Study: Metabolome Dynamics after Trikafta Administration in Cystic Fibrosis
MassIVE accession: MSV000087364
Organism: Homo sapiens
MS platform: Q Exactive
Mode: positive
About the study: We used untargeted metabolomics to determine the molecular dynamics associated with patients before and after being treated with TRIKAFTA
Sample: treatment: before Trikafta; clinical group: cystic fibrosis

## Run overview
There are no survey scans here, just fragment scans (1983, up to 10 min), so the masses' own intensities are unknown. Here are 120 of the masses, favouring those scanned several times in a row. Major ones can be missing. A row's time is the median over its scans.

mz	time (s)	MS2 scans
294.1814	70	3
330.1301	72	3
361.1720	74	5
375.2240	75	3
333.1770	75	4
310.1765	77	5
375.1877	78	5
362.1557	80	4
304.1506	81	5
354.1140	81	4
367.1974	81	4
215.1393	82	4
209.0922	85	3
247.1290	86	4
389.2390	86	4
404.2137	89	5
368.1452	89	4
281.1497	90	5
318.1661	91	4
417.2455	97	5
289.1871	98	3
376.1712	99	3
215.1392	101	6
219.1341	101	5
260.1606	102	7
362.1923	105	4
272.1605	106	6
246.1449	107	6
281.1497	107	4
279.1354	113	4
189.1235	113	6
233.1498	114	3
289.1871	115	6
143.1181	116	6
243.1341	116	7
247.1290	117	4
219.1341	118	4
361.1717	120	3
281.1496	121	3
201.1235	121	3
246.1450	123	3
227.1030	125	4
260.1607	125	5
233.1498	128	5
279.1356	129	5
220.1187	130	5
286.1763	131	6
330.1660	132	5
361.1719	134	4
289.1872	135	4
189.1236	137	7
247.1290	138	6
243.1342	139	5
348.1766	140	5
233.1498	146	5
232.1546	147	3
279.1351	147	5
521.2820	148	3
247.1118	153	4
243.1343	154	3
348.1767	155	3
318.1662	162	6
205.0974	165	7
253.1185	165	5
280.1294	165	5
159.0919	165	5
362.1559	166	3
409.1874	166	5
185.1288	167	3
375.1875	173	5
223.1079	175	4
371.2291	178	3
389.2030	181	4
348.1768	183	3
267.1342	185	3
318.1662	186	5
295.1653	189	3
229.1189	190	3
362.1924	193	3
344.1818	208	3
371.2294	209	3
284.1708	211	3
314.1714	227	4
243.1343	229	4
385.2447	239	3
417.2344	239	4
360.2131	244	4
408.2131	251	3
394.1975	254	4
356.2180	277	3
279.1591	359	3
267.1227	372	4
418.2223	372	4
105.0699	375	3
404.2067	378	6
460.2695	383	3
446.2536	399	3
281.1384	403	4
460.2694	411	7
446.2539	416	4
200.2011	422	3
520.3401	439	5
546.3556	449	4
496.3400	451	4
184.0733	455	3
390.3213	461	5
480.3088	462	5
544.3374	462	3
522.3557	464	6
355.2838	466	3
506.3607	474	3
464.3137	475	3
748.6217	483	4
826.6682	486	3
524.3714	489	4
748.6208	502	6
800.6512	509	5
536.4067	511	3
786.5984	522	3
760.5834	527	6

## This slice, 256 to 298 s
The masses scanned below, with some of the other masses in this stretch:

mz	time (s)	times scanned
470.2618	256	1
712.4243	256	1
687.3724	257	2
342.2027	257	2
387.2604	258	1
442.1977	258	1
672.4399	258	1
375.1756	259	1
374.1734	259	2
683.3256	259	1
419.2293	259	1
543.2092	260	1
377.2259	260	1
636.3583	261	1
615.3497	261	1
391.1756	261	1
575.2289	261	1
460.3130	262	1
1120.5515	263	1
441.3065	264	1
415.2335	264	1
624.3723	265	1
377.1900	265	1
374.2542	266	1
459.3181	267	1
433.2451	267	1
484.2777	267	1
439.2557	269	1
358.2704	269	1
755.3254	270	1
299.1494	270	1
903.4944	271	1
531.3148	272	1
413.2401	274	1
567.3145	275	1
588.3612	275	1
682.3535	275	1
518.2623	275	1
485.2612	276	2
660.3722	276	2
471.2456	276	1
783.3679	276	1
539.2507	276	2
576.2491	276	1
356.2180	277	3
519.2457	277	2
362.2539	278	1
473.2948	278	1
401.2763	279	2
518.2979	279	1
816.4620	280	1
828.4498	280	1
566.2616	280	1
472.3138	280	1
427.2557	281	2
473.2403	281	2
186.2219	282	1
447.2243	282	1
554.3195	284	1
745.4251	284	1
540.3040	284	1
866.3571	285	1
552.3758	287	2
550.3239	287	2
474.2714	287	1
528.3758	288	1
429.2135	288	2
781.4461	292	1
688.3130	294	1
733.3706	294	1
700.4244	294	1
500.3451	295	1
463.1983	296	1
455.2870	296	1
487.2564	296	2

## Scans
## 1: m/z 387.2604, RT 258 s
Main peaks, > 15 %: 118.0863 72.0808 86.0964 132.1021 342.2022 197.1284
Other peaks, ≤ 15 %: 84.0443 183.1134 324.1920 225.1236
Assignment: Ion formula probably C18H35N4O5+.
Fragment ions:
  342.2022 C16H28N3O5+ loss of C2H7N
  324.1920 C16H26N3O4+
  225.1236 C11H17N2O3+ loss of C7H18N2O2
  197.1284 C10H17N2O2+ loss of C8H18N2O3
  183.1134 C9H15N2O2+
  132.1021 C6H14NO2+
  118.0863 C5H12NO2+
  86.0964 C5H12N+
  84.0443 C4H6NO+
  72.0808 C4H10N+

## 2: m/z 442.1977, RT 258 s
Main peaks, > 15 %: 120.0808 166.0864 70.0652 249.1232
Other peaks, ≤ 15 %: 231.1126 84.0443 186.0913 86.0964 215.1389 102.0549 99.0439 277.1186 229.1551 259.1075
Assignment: Likely Glu-Phe-Phe, NC(CCC(=O)O)C(=O)NC(Cc1ccccc1)C(=O)NC(Cc1ccccc1)C(=O)O or a close isomer (C23H27N3O6, [M+H]+). Likely class: Polypeptides.
Fragment ions:
  277.1186 C14H17N2O4+ loss of C9H11NO2
  259.1075 C14H15N2O3+ loss of C9H13NO3
  249.1232 C13H17N2O3+ loss of C10H11NO3
  231.1126 C13H15N2O2+
  229.1551 C11H21N2O3+
  215.1389 C10H19N2O3+
  186.0913 C12H12NO+
  166.0864 C9H12NO2+
  120.0808 C8H10N+
  102.0549 C4H8NO2+
  99.0439 C5H7O2+
  86.0964 C5H12N+
  84.0443 C4H6NO+
  70.0652 C4H8N+

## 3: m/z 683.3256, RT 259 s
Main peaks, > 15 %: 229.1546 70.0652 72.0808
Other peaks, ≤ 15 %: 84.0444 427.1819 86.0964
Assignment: Ion C30H47N6O12+, likely [M+H]+ of C30H46N6O12; structure open.
Fragment ions:
  229.1546 C11H21N2O3+
  86.0964 C5H12N+
  84.0444 C4H6NO+
  72.0808 C4H10N+
  70.0652 C4H8N+

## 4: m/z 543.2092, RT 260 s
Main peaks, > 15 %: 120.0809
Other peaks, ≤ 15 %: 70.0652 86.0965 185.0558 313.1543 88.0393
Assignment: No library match. Candidate ion formulas, none certain: C26H31N4O9+ 0.12. By mass alone: 120.0809 C8H10N+, 88.0393 C3H6NO2+, 86.0965 C5H12N+, 70.0652 C4H8N+. Possible markers: 120.0809 (phenylalanine immonium).

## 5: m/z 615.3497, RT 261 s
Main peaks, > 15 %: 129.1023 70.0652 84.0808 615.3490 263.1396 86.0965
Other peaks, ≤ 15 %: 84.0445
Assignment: Ion formula probably C31H47N6O7+.
Fragment ions:
  615.3490 C31H47N6O7+ precursor
  263.1396 C14H19N2O3+
  129.1023 C6H13N2O+
  86.0965 C5H12N+
  84.0808 C5H10N+
  84.0445 C4H6NO+
  70.0652 C4H8N+

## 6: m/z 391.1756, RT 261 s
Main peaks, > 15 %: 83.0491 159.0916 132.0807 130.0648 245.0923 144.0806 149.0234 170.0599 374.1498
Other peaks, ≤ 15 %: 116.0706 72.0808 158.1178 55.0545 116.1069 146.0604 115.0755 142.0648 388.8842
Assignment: Likely H-trp-trp-oh, NC(Cc1c[nH]c2ccccc12)C(=O)NC(Cc1c[nH]c2ccccc12)C(=O)O or a close isomer (C22H22N4O3, [M+H]+).
Possible structures for C22H22N4O3 [M+H]+ (probability):
  H-trp-trp-oh, NC(Cc1c[nH]c2ccccc12)C(=O)NC(Cc1c[nH]c2ccccc12)C(=O)O, p=0.19
  none of these, p=0.81
Fragment ions:
  374.1498 C22H20N3O3+ loss of NH3
  245.0923 C13H13N2O3+ loss of C9H10N2
  170.0599 C11H8NO+
  159.0916 C10H11N2+
  158.1178 C8H16NO2+
  149.0234 C8H5O3+
  146.0604 C9H8NO+
  144.0806 C10H10N+
  142.0648 C10H8N+
  132.0807 C9H10N+
  130.0648 C9H8N+
  116.1069 C6H14NO+
  116.0706 C5H10NO2+
  115.0755 C6H11O2+
  83.0491 C5H7O+
  72.0808 C4H10N+
  55.0545 C4H7+

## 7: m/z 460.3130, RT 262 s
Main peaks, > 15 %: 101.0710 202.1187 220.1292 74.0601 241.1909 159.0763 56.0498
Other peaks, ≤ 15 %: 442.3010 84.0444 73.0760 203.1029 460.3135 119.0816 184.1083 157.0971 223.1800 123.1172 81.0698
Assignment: Tentatively CCCCCCCCC(=O)NC(CCN)C(=O)NC(C(=O)NC(CCN)C(=O)O)C(C)O or a related isomer (C21H41N5O6, [M+H]+). Likely class: Polypeptides.
Fragment ions:
  460.3135 C21H42N5O6+ precursor
  442.3010 C21H40N5O5+ loss of H2O
  241.1909 C13H25N2O2+
  223.1800 C13H23N2O+
  220.1292 C8H18N3O4+
  203.1029 C8H15N2O4+
  202.1187 C8H16N3O3+
  184.1083 C8H14N3O2+
  159.0763 C6H11N2O3+
  157.0971 C7H13N2O2+
  123.1172 C9H15+
  119.0816 C4H11N2O2+
  101.0710 C4H9N2O+
  84.0444 C4H6NO+
  81.0698 C6H9+
  74.0601 C3H8NO+
  73.0760 C3H9N2+
  56.0498 C3H6N+

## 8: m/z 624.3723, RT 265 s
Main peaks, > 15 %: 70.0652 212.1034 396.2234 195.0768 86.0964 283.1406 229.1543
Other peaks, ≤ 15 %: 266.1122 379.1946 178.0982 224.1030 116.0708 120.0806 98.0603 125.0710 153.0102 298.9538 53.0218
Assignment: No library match. Candidate ion formulas, none certain: C29H50N7O8+ 0.12. By mass alone: 125.0710 C6H9N2O+, 120.0806 C8H10N+, 116.0708 C5H10NO2+, 98.0603 C5H8NO+, 86.0964 C5H12N+, 70.0652 C4H8N+. Possible markers: 86.0964 (leucine or isoleucine immonium), 70.0652 (proline immonium).

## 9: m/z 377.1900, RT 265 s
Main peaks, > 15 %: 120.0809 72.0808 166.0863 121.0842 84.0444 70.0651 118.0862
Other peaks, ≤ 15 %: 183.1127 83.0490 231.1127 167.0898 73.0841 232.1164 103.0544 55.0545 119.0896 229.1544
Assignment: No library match. Candidate ion formulas, none certain: C20H29N2O3S+ 0.11. By mass alone: 120.0809 C8H10N+, 118.0862 C5H12NO2+, 84.0444 C4H6NO+, 83.0490 C5H7O+, 72.0808 C4H10N+, 70.0651 C4H8N+. Possible markers: 120.0809 (phenylalanine immonium), 84.0444 (glutamate or glutamine fragment), 70.0651 (proline immonium).

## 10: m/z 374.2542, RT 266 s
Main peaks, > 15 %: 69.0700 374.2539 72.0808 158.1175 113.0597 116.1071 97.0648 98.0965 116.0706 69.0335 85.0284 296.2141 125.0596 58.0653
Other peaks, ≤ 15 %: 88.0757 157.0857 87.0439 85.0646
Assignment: Ion formula probably C19H36NO6+.
Fragment ions:
  374.2539 C19H36NO6+ precursor
  158.1175 C8H16NO2+
  157.0857 C8H13O3+
  125.0596 C7H9O2+
  116.1071 C6H14NO+
  116.0706 C5H10NO2+
  113.0597 C6H9O2+
  98.0965 C6H12N+
  97.0648 C6H9O+
  88.0757 C4H10NO+
  87.0439 C4H7O2+
  85.0646 C5H9O+
  85.0284 C4H5O2+
  72.0808 C4H10N+
  69.0700 C5H9+
  69.0335 C4H5O+
  58.0653 C3H8N+

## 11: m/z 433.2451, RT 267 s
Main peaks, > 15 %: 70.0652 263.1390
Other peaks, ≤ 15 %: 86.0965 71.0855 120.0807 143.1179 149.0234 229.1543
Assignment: Tentatively CC(N)C(=O)NC(C(=O)N1CCCC1C(=O)NC(Cc1ccccc1)C(=O)O)C(C)C or a related isomer (C22H32N4O5, [M+H]+). Likely class: Polypeptides.
Possible structures for C22H32N4O5 [M+H]+ (probability):
  CC(N)C(=O)NC(C(=O)N1CCCC1C(=O)NC(Cc1ccccc1)C(=O)O)C(C)C, p=0.25
  CCC(C)C(NC(=O)CN)C(=O)N1CCCC1C(=O)NC(Cc1ccccc1)C(=O)O (in silico), p=0.04
  none of these, p=0.71
Fragment ions:
  263.1390 C14H19N2O3+ loss of C8H14N2O2
  229.1543 C11H21N2O3+
  149.0234 C8H5O3+
  143.1179 C7H15N2O+
  120.0807 C8H10N+
  86.0965 C5H12N+
  71.0855 C5H11+
  70.0652 C4H8N+

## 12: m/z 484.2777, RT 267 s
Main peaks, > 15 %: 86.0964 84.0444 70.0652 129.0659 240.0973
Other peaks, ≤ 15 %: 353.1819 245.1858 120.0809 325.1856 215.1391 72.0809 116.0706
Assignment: Ion C22H38N5O7+, likely [M+H]+ of C22H37N5O7; structure open.
Possible structures for C22H37N5O7 [M+H]+ (probability):
  CCC(C)C(NC(=O)C(NC(=O)C(CCC(N)=O)NC(=O)C1CCC(=O)N1)C(C)CC)C(=O)O (in silico), p=0.06
  CCC(C)C(NC(=O)C(CCC(N)=O)NC(=O)C1CCC(=O)N1)C(=O)NC(CC(C)C)C(=O)O (in silico), p=0.04
  none of these, p=0.90
Fragment ions:
  353.1819 C16H25N4O5+ loss of C6H13NO2
  245.1858 C12H25N2O3+
  240.0973 C10H14N3O4+
  215.1391 C10H19N2O3+
  129.0659 C5H9N2O2+
  120.0809 C8H10N+
  116.0706 C5H10NO2+
  86.0964 C5H12N+
  84.0444 C4H6NO+
  72.0809 C4H10N+
  70.0652 C4H8N+

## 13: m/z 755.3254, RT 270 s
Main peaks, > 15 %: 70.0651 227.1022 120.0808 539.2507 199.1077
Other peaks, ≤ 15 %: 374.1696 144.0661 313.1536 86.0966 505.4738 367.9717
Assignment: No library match. No confident formula. By mass alone: 144.0661 C6H10NO3+, 120.0808 C8H10N+, 86.0966 C5H12N+, 70.0651 C4H8N+. Possible markers: 120.0808 (phenylalanine immonium), 70.0651 (proline immonium).

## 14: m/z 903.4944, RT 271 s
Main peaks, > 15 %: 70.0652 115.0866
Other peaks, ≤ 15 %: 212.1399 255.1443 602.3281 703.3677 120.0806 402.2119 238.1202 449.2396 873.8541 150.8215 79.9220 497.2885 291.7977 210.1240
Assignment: Ion formula probably C42H67N10O12+.
Fragment ions:
  402.2119 C19H32NO8+
  212.1399 C10H18N3O2+
  210.1240 C10H16N3O2+
  120.0806 C8H10N+
  115.0866 C5H11N2O+
  70.0652 C4H8N+

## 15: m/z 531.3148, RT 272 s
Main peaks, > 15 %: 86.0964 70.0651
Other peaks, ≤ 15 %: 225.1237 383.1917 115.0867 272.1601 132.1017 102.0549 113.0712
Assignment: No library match. No confident formula. By mass alone: 132.1017 C6H14NO2+, 115.0867 C5H11N2O+, 102.0549 C4H8NO2+, 86.0964 C5H12N+, 70.0651 C4H8N+. Possible markers: 86.0964 (leucine or isoleucine immonium), 70.0651 (proline immonium).

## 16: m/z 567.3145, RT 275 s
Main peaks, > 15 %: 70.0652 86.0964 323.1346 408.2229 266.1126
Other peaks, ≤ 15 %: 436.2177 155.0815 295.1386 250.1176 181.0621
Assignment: Ion C26H43N6O8+, likely [M+H]+ of C26H42N6O8; structure open. Likely class: Polypeptides. This scan alone may not settle the call.
Possible structures for C26H42N6O8 [M+H]+ (probability):
  CCC(C)C(NC(=O)C(CC(N)=O)NC(=O)C1CCC(=O)N1)C(=O)NC(C(=O)N1CCCC1C(=O)O)C(C)CC (in silico), p=0.11
  none of these, p=0.89
Fragment ions:
  436.2177 C20H30N5O6+ loss of C6H13NO2
  408.2229 C19H30N5O5+ loss of C7H13NO3
  323.1346 C14H19N4O5+
  295.1386 C12H23O8+
  266.1126 C12H16N3O4+
  155.0815 C7H11N2O2+
  86.0964 C5H12N+
  70.0652 C4H8N+

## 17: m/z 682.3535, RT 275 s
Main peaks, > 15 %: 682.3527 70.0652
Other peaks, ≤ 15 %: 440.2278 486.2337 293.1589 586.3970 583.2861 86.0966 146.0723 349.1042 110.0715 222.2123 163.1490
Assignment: Ion C32H49N7NaO8+, likely [M+Na]+ of C32H49N7O8; structure open. This scan alone may not settle the call.
Fragment ions:
  682.3527 C32H49N7NaO8+ precursor
  163.1490 C12H19+
  146.0723 C10H10O+•
  110.0715 C5H8N3+
  86.0966 C5H12N+
  70.0652 C4H8N+

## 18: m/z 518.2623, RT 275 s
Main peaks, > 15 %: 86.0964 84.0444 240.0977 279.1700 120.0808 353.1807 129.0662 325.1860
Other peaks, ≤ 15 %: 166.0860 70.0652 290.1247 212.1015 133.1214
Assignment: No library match. No confident formula. By mass alone: 129.0662 C5H9N2O2+, 120.0808 C8H10N+, 86.0964 C5H12N+, 84.0444 C4H6NO+, 70.0652 C4H8N+. Possible markers: 120.0808 (phenylalanine immonium), 86.0964 (leucine or isoleucine immonium), 84.0444 (glutamate or glutamine fragment).

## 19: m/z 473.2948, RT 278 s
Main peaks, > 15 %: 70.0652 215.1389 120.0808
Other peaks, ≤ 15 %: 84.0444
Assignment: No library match. No confident formula. By mass alone: 120.0808 C8H10N+, 70.0652 C4H8N+. Possible markers: 120.0808 (phenylalanine immonium), 70.0652 (proline immonium).

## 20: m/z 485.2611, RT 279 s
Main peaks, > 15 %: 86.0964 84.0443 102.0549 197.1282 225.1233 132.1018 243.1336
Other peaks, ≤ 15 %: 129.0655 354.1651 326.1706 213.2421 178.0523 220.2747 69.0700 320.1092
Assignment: Ion C22H37N4O8+, likely [M+H]+ of C22H36N4O8; structure open. Likely class: Polypeptides.
Fragment ions:
  354.1651 C16H24N3O6+ loss of C6H13NO2
  326.1706 C15H24N3O5+ loss of C7H13NO3
  320.1092 C11H18N3O8+ loss of C11H19N
  243.1336 C11H19N2O4+
  225.1233 C11H17N2O3+
  197.1282 C10H17N2O2+
  132.1018 C6H14NO2+
  129.0655 C5H9N2O2+
  102.0549 C4H8NO2+
  86.0964 C5H12N+
  84.0443 C4H6NO+
  69.0700 C5H9+

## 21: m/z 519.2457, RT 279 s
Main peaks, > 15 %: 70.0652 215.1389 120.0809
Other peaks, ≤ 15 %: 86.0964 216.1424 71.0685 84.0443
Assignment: Ion C25H35N4O8+, likely [M+H]+ of C25H34N4O8; structure open. Likely class: Polypeptides. This scan alone may not settle the call.
Possible structures for C25H34N4O8 [M+H]+ (probability):
  CC(C)CC(NC(=O)C(Cc1ccccc1)NC(=O)C(CCC(=O)O)NC(=O)C1CCC(=O)N1)C(=O)O (in silico), p=0.14
  none of these, p=0.86
Fragment ions:
  215.1389 C10H19N2O3+
  120.0809 C8H10N+
  86.0964 C5H12N+
  84.0443 C4H6NO+
  70.0652 C4H8N+

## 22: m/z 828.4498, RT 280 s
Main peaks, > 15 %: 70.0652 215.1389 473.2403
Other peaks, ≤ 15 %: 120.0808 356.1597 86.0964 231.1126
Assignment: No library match. No confident formula. By mass alone: 120.0808 C8H10N+, 70.0652 C4H8N+. Possible markers: 70.0652 (proline immonium).

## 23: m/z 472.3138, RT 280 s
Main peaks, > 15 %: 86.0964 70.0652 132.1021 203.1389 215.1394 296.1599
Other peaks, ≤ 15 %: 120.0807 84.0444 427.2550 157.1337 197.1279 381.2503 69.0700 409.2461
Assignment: Ion C22H42N5O6+, likely [M+H]+ of C22H41N5O6; structure open. This scan alone may not settle the call.
Fragment ions:
  427.2550 C20H35N4O6+ loss of C2H7N
  381.2503 C19H33N4O4+ loss of C3H9NO2
  296.1599 C14H22N3O4+ loss of C8H20N2O2
  215.1394 C10H19N2O3+
  203.1389 C9H19N2O3+
  197.1279 C10H17N2O2+
  157.1337 C8H17N2O+
  132.1021 C6H14NO2+
  120.0807 C8H10N+
  86.0964 C5H12N+
  84.0444 C4H6NO+
  70.0652 C4H8N+
  69.0700 C5H9+

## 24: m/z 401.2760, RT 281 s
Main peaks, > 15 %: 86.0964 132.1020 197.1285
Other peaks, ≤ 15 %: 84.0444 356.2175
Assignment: Ion formula probably C19H37N4O5+. This ion alone may not settle the call.
Fragment ions:
  356.2175 C17H30N3O5+ loss of C2H7N
  197.1285 C10H17N2O2+
  132.1020 C6H14NO2+
  86.0964 C5H12N+
  84.0444 C4H6NO+

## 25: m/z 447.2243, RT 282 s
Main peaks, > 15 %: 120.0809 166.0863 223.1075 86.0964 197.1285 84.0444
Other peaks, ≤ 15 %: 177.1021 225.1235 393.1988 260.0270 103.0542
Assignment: Ion C22H31N4O6+, likely [M+H]+ of C22H30N4O6; structure open. Likely class: Polypeptides.
Fragment ions:
  225.1235 C11H17N2O3+
  223.1075 C11H15N2O3+
  197.1285 C10H17N2O2+
  177.1021 C10H13N2O+
  166.0863 C9H12NO2+
  120.0809 C8H10N+
  103.0542 C8H7+
  86.0964 C5H12N+
  84.0444 C4H6NO+

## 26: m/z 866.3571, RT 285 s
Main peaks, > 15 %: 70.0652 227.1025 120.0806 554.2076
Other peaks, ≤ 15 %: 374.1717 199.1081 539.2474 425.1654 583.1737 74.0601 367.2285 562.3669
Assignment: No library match. No confident formula. By mass alone: 120.0806 C8H10N+, 74.0601 C3H8NO+, 70.0652 C4H8N+. Possible markers: 120.0806 (phenylalanine immonium), 70.0652 (proline immonium).

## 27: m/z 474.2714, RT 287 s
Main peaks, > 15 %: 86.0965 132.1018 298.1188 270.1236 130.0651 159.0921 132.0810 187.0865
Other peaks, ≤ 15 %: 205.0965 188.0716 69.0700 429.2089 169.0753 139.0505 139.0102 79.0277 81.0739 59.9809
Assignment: Ion formula probably C24H36N5O5+.
Fragment ions:
  298.1188 C16H16N3O3+ loss of C8H20N2O2
  270.1236 C15H16N3O2+
  205.0965 C11H13N2O2+
  187.0865 C11H11N2O+
  169.0753 C11H9N2+
  159.0921 C10H11N2+
  139.0505 C6H7N2O2+
  132.1018 C6H14NO2+
  132.0810 C9H10N+
  130.0651 C9H8N+
  86.0965 C5H12N+
  69.0700 C5H9+

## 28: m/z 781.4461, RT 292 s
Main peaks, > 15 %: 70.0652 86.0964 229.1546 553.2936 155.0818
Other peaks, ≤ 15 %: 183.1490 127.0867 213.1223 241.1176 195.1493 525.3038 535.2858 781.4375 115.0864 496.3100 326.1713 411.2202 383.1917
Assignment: Ion C36H61N8O11+, likely [M+H]+ of C36H60N8O11; structure open.
Fragment ions:
  781.4375 C36H61N8O11+ precursor
  553.2936 C20H41N8O10+
  411.2202 C14H31N6O8+
  241.1176 C11H17N2O4+
  229.1546 C11H21N2O3+
  195.1493 C11H19N2O+
  183.1490 C10H19N2O+
  155.0818 C7H11N2O2+
  127.0867 C6H11N2O+
  115.0864 C5H11N2O+
  86.0964 C5H12N+
  70.0652 C4H8N+

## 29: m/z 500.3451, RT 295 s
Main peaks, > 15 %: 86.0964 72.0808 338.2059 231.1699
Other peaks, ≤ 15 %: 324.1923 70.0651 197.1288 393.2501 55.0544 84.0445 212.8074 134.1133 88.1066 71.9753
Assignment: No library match. No confident formula. By mass alone: 86.0964 C5H12N+, 84.0445 C4H6NO+, 72.0808 C4H10N+, 70.0651 C4H8N+, 55.0544 C4H7+. Possible markers: 86.0964 (leucine or isoleucine immonium).

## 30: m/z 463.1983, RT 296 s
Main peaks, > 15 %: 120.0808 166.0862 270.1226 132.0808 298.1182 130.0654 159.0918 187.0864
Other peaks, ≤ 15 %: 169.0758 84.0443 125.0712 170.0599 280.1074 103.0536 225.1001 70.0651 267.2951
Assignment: Tentatively O=C1CCC(C(=O)NC(Cc2c[nH]c3ccccc23)C(=O)NC(Cc2ccccc2)C(=O)O)N1 or a related isomer (C25H26N4O5, [M+H]+). Likely class: Carboxylic acids and derivatives.
Fragment ions:
  298.1182 C16H16N3O3+ loss of C9H11NO2
  280.1074 C16H14N3O2+ loss of C9H13NO3
  187.0864 C11H11N2O+
  170.0599 C11H8NO+
  169.0758 C11H9N2+
  166.0862 C9H12NO2+
  159.0918 C10H11N2+
  132.0808 C9H10N+
  130.0654 C9H8N+
  125.0712 C6H9N2O+
  120.0808 C8H10N+
  103.0536 C8H7+
  84.0443 C4H6NO+
  70.0651 C4H8N+

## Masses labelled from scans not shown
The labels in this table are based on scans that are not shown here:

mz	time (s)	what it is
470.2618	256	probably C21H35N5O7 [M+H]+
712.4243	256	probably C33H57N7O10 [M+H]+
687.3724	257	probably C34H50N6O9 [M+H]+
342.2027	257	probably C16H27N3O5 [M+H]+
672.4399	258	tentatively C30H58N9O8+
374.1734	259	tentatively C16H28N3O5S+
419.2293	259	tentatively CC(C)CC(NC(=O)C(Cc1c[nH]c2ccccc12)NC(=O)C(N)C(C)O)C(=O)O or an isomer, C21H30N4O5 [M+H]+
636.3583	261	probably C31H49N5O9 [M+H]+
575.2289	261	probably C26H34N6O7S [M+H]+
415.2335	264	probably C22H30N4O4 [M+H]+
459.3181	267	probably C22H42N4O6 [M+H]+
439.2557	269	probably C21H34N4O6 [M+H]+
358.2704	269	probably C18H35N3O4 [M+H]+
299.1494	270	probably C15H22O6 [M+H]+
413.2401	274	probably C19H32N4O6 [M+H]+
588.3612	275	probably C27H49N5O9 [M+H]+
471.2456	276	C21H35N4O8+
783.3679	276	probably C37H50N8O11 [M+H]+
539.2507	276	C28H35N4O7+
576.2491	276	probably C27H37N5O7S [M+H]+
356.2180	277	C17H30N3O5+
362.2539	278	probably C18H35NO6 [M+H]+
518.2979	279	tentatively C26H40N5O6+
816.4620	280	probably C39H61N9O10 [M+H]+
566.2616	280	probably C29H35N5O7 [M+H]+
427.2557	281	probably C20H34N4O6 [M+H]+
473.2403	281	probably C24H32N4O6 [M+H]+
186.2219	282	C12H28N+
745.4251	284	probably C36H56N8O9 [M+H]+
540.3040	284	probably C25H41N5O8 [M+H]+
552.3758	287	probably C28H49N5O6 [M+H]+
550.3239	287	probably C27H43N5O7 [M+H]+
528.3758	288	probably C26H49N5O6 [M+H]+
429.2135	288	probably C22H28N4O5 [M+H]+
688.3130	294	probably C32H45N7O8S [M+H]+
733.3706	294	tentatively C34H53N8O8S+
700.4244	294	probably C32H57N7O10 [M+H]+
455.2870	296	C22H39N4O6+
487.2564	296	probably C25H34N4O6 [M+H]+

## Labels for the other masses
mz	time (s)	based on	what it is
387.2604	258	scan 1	tentatively C18H35N4O5+
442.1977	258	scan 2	likely Glu-Phe-Phe or an isomer, C23H27N3O6 [M+H]+
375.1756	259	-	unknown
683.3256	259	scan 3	probably C30H46N6O12 [M+H]+
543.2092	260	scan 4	unknown
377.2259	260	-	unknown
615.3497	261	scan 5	tentatively C31H47N6O7+
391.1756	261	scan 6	likely H-trp-trp-oh or an isomer, C22H22N4O3 [M+H]+
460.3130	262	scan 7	tentatively CCCCCCCCC(=O)NC(CCN)C(=O)NC(C(=O)NC(CCN)C(=O)O)C(C)O or an isomer, C21H41N5O6 [M+H]+
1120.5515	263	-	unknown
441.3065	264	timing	probably [M+H-H2O]+ of the molecule that gives 459.3181 (C22H42N4O6)
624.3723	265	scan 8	unknown
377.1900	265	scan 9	unknown
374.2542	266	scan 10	tentatively C19H36NO6+
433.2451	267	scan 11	tentatively CC(N)C(=O)NC(C(=O)N1CCCC1C(=O)NC(Cc1ccccc1)C(=O)O)C(C)C or an isomer, C22H32N4O5 [M+H]+
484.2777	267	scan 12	probably C22H37N5O7 [M+H]+
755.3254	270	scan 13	unknown
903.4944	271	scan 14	tentatively C42H67N10O12+
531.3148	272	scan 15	unknown
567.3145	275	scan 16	probably C26H42N6O8 [M+H]+
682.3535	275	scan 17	probably C32H49N7O8 [M+Na]+
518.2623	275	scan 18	unknown
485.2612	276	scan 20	probably C22H36N4O8 [M+H]+
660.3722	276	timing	probably [M+H]+ of the molecule that gives 682.3535 (C32H49N7O8)
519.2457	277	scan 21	probably C25H34N4O8 [M+H]+
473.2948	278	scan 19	unknown
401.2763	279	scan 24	tentatively C19H37N4O5+
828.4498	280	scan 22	unknown
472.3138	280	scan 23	probably C22H41N5O6 [M+H]+
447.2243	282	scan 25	probably C22H30N4O6 [M+H]+
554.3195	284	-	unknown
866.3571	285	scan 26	unknown
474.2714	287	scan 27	tentatively C24H36N5O5+
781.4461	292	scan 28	probably C36H60N8O11 [M+H]+
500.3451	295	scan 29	unknown
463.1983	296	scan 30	tentatively O=C1CCC(C(=O)NC(Cc2c[nH]c3ccccc23)C(=O)NC(Cc2ccccc2)C(=O)O)N1 or an isomer, C25H26N4O5 [M+H]+

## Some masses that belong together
- At 267 s, 2 masses probably come from one molecule, C22H42N4O6: 459.3181 [M+H]+ and 441.3065 [M+H-H2O]+.
- At 275 s, 2 masses probably come from one molecule, C32H49N7O8: 682.3535 [M+Na]+ and 660.3722 [M+H]+.